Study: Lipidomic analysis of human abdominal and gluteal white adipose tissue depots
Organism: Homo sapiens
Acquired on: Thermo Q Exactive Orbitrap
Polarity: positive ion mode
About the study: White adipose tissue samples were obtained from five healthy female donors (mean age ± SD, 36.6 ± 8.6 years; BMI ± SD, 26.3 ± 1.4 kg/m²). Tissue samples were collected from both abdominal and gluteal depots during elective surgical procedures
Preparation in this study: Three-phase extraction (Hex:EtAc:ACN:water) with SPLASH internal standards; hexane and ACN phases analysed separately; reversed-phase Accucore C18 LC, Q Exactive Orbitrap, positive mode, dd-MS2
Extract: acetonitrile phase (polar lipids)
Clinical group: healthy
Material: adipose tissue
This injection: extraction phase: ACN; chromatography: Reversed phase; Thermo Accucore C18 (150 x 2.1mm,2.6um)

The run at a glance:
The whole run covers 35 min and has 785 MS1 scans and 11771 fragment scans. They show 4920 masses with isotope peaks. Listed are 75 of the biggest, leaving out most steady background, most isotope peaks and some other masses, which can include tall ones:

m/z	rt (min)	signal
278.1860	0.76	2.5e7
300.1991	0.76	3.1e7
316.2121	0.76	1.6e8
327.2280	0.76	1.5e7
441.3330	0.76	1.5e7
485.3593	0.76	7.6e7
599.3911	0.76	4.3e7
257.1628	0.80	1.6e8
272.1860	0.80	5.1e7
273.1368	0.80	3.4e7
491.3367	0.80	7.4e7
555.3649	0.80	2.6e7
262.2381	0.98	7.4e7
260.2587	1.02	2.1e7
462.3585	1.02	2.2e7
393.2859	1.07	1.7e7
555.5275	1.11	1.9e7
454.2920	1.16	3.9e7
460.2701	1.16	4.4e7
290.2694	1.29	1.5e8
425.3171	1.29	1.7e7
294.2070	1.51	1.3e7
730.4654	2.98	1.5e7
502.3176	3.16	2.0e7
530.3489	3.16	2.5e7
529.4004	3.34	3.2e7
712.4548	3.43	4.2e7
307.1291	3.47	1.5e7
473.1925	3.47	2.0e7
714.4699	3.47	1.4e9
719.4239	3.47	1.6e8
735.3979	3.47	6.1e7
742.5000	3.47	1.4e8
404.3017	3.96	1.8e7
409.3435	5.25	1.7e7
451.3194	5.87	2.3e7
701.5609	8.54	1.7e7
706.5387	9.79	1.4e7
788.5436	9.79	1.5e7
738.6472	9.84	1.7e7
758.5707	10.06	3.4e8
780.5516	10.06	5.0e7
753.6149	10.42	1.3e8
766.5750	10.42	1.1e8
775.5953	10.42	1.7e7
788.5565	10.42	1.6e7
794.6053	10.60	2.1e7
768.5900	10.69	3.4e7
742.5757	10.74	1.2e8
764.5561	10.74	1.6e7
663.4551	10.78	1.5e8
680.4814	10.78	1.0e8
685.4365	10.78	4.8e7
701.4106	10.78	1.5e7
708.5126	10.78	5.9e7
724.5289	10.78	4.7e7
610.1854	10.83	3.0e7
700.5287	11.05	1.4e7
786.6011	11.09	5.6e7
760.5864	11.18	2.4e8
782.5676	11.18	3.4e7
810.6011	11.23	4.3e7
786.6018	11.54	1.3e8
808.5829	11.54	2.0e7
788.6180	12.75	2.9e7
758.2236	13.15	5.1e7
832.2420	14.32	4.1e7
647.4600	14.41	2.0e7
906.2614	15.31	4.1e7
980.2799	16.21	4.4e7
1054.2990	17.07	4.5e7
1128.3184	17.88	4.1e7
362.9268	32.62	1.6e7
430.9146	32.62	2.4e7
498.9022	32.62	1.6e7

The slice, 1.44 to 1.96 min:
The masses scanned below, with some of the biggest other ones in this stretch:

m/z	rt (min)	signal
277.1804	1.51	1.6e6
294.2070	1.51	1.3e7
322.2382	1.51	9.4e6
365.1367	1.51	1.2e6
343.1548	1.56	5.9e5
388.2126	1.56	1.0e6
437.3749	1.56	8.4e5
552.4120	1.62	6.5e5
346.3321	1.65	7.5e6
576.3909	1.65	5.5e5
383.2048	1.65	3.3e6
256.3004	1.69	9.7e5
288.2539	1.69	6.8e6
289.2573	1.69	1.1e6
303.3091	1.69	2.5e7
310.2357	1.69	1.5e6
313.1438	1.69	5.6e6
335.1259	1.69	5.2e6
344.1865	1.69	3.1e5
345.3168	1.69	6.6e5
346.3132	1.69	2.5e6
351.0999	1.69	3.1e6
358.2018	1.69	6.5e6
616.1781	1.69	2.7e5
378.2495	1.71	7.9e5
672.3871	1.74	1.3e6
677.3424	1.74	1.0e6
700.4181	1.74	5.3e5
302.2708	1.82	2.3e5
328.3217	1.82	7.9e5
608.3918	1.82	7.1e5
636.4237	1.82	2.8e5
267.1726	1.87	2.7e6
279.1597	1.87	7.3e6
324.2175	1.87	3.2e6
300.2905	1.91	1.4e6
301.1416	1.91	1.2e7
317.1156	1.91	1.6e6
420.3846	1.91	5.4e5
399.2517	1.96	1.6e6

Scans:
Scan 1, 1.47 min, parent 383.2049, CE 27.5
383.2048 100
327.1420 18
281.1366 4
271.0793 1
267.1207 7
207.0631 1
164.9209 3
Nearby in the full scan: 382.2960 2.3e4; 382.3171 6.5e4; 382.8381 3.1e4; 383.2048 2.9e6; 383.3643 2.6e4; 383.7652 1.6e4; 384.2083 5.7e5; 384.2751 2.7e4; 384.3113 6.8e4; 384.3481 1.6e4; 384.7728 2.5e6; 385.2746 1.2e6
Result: [M+Na]+ of C18H32O7, probably Tributyl citrate, CCCCOC(=O)CC(O)(CC(=O)OCCCC)C(=O)OCCCC. Class: Carboxylic acids and derivatives.
Ranked candidates for C18H32O7 [M+Na]+:
- Tributyl citrate, CCCCOC(=O)CC(O)(CC(=O)OCCCC)C(=O)OCCCC, p=88%
- tris(2-methylpropyl) 2-hydroxypropane-1,2,3-tricarboxylate, CC(C)COC(=O)CC(O)(CC(=O)OCC(C)C)C(=O)OCC(C)C, p=6%
- none of these, p=6%
Peaks:
- 383.2048: C18H32NaO7+ (precursor)
- 327.1420: C14H24NaO7+ (loss of C4H8)
- 281.1366: C13H22NaO5+ (loss of C5H10O2)
- 271.0793: C10H16NaO7+ (loss of C8H16)
- 267.1207: C12H20NaO5+ (loss of C6H12O2)
- 207.0631: C9H12NaO4+ (loss of C9H20O3)

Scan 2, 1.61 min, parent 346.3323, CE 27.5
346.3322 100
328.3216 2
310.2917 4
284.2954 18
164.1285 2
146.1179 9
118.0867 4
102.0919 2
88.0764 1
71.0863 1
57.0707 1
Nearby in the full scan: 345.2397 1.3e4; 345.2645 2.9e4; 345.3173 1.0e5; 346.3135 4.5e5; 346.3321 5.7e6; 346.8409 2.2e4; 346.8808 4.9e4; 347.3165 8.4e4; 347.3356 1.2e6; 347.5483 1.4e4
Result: Likely formula C20H43NO3 ([M+H]+, ion C20H44NO3+).
Ranked candidates for C20H43NO3 [M+H]+:
- CCCCCCCCCCCCCOCCCN(CCO)CCO (in silico), p=12%
- CC(C)CCCCCCCCCCOCCCN(CCO)CCO, p=9%
- none of these, p=79%
Peaks:
- 346.3322: C20H44NO3+ (precursor)
- 328.3216: C20H42NO2+ (loss of H2O)
- 284.2954: C18H38NO+ (loss of C2H6O2)
- 164.1285: C7H18NO3+ (loss of C13H26)
- 146.1179: C7H16NO2+
- 118.0867: C5H12NO2+
- 102.0919: C5H12NO+
- 88.0764: C4H10NO+
- 71.0863: C5H11+
- 57.0707: C4H9+

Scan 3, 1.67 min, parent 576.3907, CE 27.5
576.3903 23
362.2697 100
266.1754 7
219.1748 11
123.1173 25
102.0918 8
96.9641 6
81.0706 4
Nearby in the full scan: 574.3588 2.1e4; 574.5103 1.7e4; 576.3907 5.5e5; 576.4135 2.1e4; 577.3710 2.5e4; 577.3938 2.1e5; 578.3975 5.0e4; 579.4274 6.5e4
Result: Ion formula probably C33H54NO7+. Class: Benzene and substituted derivatives.
Peaks:
- 576.3903: C33H54NO7+ (precursor)
- 362.2697: C22H36NO3+
- 266.1754: C15H24NO3+
- 219.1748: C15H23O+
- 123.1173: C9H15+
- 102.0918: C5H12NO+
- 81.0706: C6H9+

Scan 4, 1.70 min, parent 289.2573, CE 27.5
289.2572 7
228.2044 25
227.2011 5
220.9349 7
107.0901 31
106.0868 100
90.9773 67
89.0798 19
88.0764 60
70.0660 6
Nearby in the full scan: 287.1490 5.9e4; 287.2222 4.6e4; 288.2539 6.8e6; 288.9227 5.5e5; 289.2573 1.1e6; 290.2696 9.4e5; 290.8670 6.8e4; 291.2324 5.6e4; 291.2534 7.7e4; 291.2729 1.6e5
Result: Likely Lauryl diethanolamide, CCCCCCCCCCCC(=O)N(CCO)CCO or a close isomer (C16H33NO3, [M+H]+). Class: Fatty Acyls. The selected precursor is its M+1 isotope peak.

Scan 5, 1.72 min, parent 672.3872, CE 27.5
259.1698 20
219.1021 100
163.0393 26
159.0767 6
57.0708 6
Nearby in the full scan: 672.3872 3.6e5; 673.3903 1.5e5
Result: By mass alone: 159.0767 C6H11N2O3+. Candidate ion formulas, none certain: C36H54N3O9+ 0.39.

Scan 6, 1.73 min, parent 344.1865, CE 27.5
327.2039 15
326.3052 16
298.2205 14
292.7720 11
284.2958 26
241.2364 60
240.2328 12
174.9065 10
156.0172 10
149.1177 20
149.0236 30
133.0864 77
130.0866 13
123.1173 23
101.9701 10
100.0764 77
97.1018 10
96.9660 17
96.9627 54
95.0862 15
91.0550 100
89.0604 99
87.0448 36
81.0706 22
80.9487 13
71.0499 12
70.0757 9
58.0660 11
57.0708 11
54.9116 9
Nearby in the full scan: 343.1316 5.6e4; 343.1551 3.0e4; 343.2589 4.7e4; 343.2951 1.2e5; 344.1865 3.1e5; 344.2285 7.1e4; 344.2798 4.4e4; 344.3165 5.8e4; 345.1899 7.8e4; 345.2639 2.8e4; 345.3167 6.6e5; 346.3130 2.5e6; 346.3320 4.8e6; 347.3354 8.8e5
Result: Ion formula C20H26NO4+; adduct and structure open.
Peaks:
- 149.1177: C7H17O3+ (loss of C13H9NO)
- 149.0236: C8H5O3+ (loss of C12H21NO)
- 123.1173: C9H15+
- 97.1018: C7H13+
- 95.0862: C7H11+
- 91.0550: C7H7+
- 87.0448: C4H7O2+
- 81.0706: C6H9+
- 71.0499: C4H7O+
- 57.0708: C4H9+

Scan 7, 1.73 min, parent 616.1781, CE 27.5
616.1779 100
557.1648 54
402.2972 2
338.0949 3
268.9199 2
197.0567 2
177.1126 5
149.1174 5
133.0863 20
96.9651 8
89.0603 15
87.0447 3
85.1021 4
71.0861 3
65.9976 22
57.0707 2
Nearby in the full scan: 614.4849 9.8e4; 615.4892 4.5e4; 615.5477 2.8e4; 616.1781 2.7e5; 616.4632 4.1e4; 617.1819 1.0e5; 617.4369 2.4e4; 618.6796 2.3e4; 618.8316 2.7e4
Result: By mass alone: 149.1174 C7H17O3+, 133.0863 C6H13O3+, 89.0603 C4H9O2+, 87.0447 C4H7O2+, 71.0861 C5H11+. Candidate ion formulas, none certain: C28H30N3O13+ 0.33.

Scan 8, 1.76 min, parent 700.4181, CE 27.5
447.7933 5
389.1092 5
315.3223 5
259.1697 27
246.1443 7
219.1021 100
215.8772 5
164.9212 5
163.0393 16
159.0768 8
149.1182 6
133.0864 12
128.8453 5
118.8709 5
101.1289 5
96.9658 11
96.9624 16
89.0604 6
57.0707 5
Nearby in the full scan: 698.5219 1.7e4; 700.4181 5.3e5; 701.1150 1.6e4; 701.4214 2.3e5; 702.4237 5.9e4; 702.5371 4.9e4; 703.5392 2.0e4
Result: By mass alone: 159.0768 C6H11N2O3+, 149.1182 C7H17O3+, 133.0864 C6H13O3+, 89.0604 C4H9O2+. Candidate ion formulas, none certain: C30H62N5O11S+ 0.21; C38H58N3O9+ 0.15.

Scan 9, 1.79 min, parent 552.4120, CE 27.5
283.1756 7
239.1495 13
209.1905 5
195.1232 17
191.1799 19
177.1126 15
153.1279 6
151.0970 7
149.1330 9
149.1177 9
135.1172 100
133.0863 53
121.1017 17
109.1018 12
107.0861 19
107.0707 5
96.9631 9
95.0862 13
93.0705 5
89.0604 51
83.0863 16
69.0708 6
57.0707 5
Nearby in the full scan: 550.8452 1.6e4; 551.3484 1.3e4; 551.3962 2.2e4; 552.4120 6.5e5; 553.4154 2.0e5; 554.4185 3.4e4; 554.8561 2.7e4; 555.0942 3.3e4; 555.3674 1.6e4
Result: Ion formula probably C28H58NO9+.
Peaks:
- 283.1756: C12H27O7+
- 239.1495: C10H23O6+
- 209.1905: C14H25O+
- 195.1232: C8H19O5+
- 191.1799: C14H23+
- 177.1126: C8H17O4+
- 153.1279: C10H17O+
- 151.0970: C6H15O4+
- 149.1330: C11H17+
- 149.1177: C7H17O3+
- 135.1172: C10H15+
- 133.0863: C6H13O3+
- 121.1017: C9H13+
- 109.1018: C8H13+
- 107.0861: C8H11+
- 107.0707: C4H11O3+
- 95.0862: C7H11+
- 93.0705: C7H9+
- 89.0604: C4H9O2+
- 83.0863: C6H11+
- 69.0708: C5H9+
- 57.0707: C4H9+

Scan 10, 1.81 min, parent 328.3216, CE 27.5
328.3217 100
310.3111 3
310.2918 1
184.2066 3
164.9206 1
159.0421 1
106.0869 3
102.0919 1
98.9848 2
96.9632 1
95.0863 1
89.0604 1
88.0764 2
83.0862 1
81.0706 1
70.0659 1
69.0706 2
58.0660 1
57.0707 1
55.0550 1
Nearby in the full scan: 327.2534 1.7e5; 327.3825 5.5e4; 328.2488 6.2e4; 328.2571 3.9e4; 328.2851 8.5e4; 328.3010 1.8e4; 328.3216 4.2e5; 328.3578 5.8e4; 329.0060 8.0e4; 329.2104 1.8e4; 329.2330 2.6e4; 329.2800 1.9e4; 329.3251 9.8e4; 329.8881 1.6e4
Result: Ion formula C20H42NO2+; adduct and structure open.
Peaks:
- 328.3217: C20H42NO2+ (precursor)
- 310.3111: C20H40NO+ (loss of H2O)
- 184.2066: C12H26N+ (loss of C8H16O2)
- 95.0863: C7H11+
- 83.0862: C6H11+
- 81.0706: C6H9+
- 69.0706: C5H9+
- 57.0707: C4H9+
- 55.0550: C4H7+

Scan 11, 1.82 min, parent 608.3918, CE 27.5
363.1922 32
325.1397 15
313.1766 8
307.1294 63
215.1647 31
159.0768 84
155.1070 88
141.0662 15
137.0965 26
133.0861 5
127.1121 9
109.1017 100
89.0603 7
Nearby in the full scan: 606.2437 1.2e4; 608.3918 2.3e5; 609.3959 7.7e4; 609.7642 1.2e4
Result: Candidate ion formulas, none certain: C32H54N3O8+ 0.83. If C32H54N3O8+: fragments: 363.1922 C19H27N2O5+, 325.1397 C15H21N2O6+, 313.1766 C15H25N2O5+, 307.1294 C15H19N2O5+, 215.1647 C12H23O3+, 159.0768 C6H11N2O3+, 155.1070 C9H15O2+, 141.0662 C6H9N2O2+, 137.0965 C9H13O+, 127.1121 C8H15O+, 109.1017 C8H13+.

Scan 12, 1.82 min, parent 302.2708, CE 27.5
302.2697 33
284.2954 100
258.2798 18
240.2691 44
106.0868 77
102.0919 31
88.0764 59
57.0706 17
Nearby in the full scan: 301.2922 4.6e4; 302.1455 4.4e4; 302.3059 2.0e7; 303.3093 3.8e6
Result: Likely formula C17H35NO3 ([M+H]+, ion C17H36NO3+). The spectrum may be mixed.
Peaks:
- 302.2697: C17H36NO3+ (precursor)
- 258.2798: C16H36NO+ (loss of CO2)
- 240.2691: C16H34N+ (loss of CH2O3)
- 106.0868: C4H12NO2+ (loss of C13H24O)
- 102.0919: C5H12NO+
- 88.0764: C4H10NO+
- 57.0706: C4H9+

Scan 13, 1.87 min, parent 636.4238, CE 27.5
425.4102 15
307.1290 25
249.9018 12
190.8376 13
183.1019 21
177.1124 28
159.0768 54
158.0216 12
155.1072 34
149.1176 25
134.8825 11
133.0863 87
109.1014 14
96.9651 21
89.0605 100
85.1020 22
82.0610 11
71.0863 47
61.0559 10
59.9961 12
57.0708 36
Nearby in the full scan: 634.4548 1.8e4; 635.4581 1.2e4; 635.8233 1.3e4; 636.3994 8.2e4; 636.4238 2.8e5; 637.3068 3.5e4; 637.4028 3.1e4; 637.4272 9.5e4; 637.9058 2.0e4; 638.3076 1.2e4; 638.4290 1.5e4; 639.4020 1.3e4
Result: By mass alone: 159.0768 C6H11N2O3+, 155.1072 C9H15O2+, 149.1176 C7H17O3+, 133.0863 C6H13O3+, 109.1014 C8H13+, 89.0605 C4H9O2+, 85.1020 C6H13+. Candidate ion formulas, none certain: C34H58N3O8+ 0.32.

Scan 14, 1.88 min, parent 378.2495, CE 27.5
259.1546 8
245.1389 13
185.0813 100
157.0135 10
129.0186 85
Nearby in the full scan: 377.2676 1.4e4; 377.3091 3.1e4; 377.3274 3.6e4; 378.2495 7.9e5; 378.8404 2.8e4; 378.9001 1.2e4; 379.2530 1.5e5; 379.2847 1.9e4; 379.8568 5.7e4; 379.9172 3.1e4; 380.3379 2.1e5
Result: [M+NH4]+ of C18H32O7, probably Tributyl citrate, CCCCOC(=O)CC(O)(CC(=O)OCCCC)C(=O)OCCCC. Class: Carboxylic acids and derivatives.
Ranked candidates for C18H32O7 [M+NH4]+:
- Tributyl citrate, CCCCOC(=O)CC(O)(CC(=O)OCCCC)C(=O)OCCCC, p=73%
- tris(2-methylpropyl) 2-hydroxypropane-1,2,3-tricarboxylate, CC(C)COC(=O)CC(O)(CC(=O)OCC(C)C)C(=O)OCC(C)C, p=5%
- dibutyl 2-(1-butylperoxyethenyl)-2-hydroxybutanedioate, C=C(OOCCCC)C(O)(CC(=O)OCCCC)C(=O)OCCCC, p=3%
- none of these, p=19%
Peaks:
- 259.1546: C13H23O5+ (loss of C5H13NO2)
- 245.1389: C12H21O5+ (piece *C(O)(CC(=O)OCCCC)C(=O)OCCCC)
- 185.0813: C9H13O4+
- 157.0135: C6H5O5+
- 129.0186: C5H5O4+

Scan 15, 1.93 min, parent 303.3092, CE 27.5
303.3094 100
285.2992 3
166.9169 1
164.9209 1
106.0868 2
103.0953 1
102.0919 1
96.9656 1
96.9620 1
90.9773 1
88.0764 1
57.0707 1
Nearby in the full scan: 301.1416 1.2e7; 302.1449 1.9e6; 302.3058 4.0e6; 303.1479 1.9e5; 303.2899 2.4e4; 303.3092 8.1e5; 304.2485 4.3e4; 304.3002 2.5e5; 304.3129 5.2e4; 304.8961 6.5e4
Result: Ion formula C18H40NO2+; adduct and structure open. The selected precursor is its M+1 isotope peak.

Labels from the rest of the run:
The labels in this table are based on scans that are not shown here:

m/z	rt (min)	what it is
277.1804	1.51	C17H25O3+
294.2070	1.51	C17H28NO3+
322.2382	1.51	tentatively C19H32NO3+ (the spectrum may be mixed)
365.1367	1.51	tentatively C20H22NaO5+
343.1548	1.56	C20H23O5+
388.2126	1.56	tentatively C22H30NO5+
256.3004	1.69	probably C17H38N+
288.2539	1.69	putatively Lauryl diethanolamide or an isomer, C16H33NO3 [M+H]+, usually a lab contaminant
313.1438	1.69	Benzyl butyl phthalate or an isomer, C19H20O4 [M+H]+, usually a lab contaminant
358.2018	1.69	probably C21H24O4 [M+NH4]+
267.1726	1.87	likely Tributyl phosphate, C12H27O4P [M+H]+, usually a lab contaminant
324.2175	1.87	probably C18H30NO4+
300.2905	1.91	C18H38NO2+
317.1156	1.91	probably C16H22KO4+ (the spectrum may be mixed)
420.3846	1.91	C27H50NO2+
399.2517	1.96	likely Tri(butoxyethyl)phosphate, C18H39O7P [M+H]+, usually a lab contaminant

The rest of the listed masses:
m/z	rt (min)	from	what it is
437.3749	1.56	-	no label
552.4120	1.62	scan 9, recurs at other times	tentatively C28H58NO9+ (perhaps background, or a peak's tail)
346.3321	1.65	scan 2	probably C20H43NO3 [M+H]+
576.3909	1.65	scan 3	tentatively C33H54NO7+
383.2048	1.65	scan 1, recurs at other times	likely Tributyl citrate, C18H32O7 [M+Na]+, usually a lab contaminant (perhaps background, or a peak's tail)
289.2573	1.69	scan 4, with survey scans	probably an isotope peak of 288.2539
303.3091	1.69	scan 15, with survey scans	probably an isotope peak of 302.3055
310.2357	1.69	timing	probably [M+Na]+ of the molecule that gives 288.2539 (putatively Lauryl diethanolamide or an isomer), usually a lab contaminant
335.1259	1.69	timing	probably [M+Na]+ of the molecule that gives 313.1438 (Benzyl butyl phthalate or an isomer), usually a lab contaminant
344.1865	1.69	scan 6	C20H26NO4+
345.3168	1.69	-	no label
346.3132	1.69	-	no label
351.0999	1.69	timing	probably [M+K]+ of the molecule that gives 313.1438 (Benzyl butyl phthalate or an isomer), usually a lab contaminant
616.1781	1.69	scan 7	no label
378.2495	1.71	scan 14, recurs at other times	likely Tributyl citrate, C18H32O7 [M+NH4]+, usually a lab contaminant (perhaps background, or a peak's tail)
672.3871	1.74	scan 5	no label
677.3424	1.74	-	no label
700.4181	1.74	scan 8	no label
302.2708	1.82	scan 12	probably C17H35NO3 [M+H]+ (the spectrum may be mixed)
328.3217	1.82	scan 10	C20H42NO2+
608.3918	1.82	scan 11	no label
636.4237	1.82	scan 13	no label
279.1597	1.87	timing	probably [M+H]+ of the molecule that gives 317.1156 (C16H22O4)
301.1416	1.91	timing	probably [M+Na]+ of the molecule that gives 317.1156 (C16H22O4)

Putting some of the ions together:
- At 1.69 min, 2 masses probably come from one molecule, putatively Lauryl diethanolamide or an isomer (C16H33NO3), usually a lab contaminant: 288.2539 [M+H]+ and 310.2357 [M+Na]+.
- At 1.69 min, 3 masses probably come from one molecule, Benzyl butyl phthalate or an isomer (C19H20O4), usually a lab contaminant: 313.1438 [M+H]+, 335.1259 [M+Na]+ and 351.0999 [M+K]+.
- At 1.91 min, 3 masses probably come from one molecule, C16H22O4: 317.1156 [M+K]+, 279.1597 [M+H]+ and 301.1416 [M+Na]+.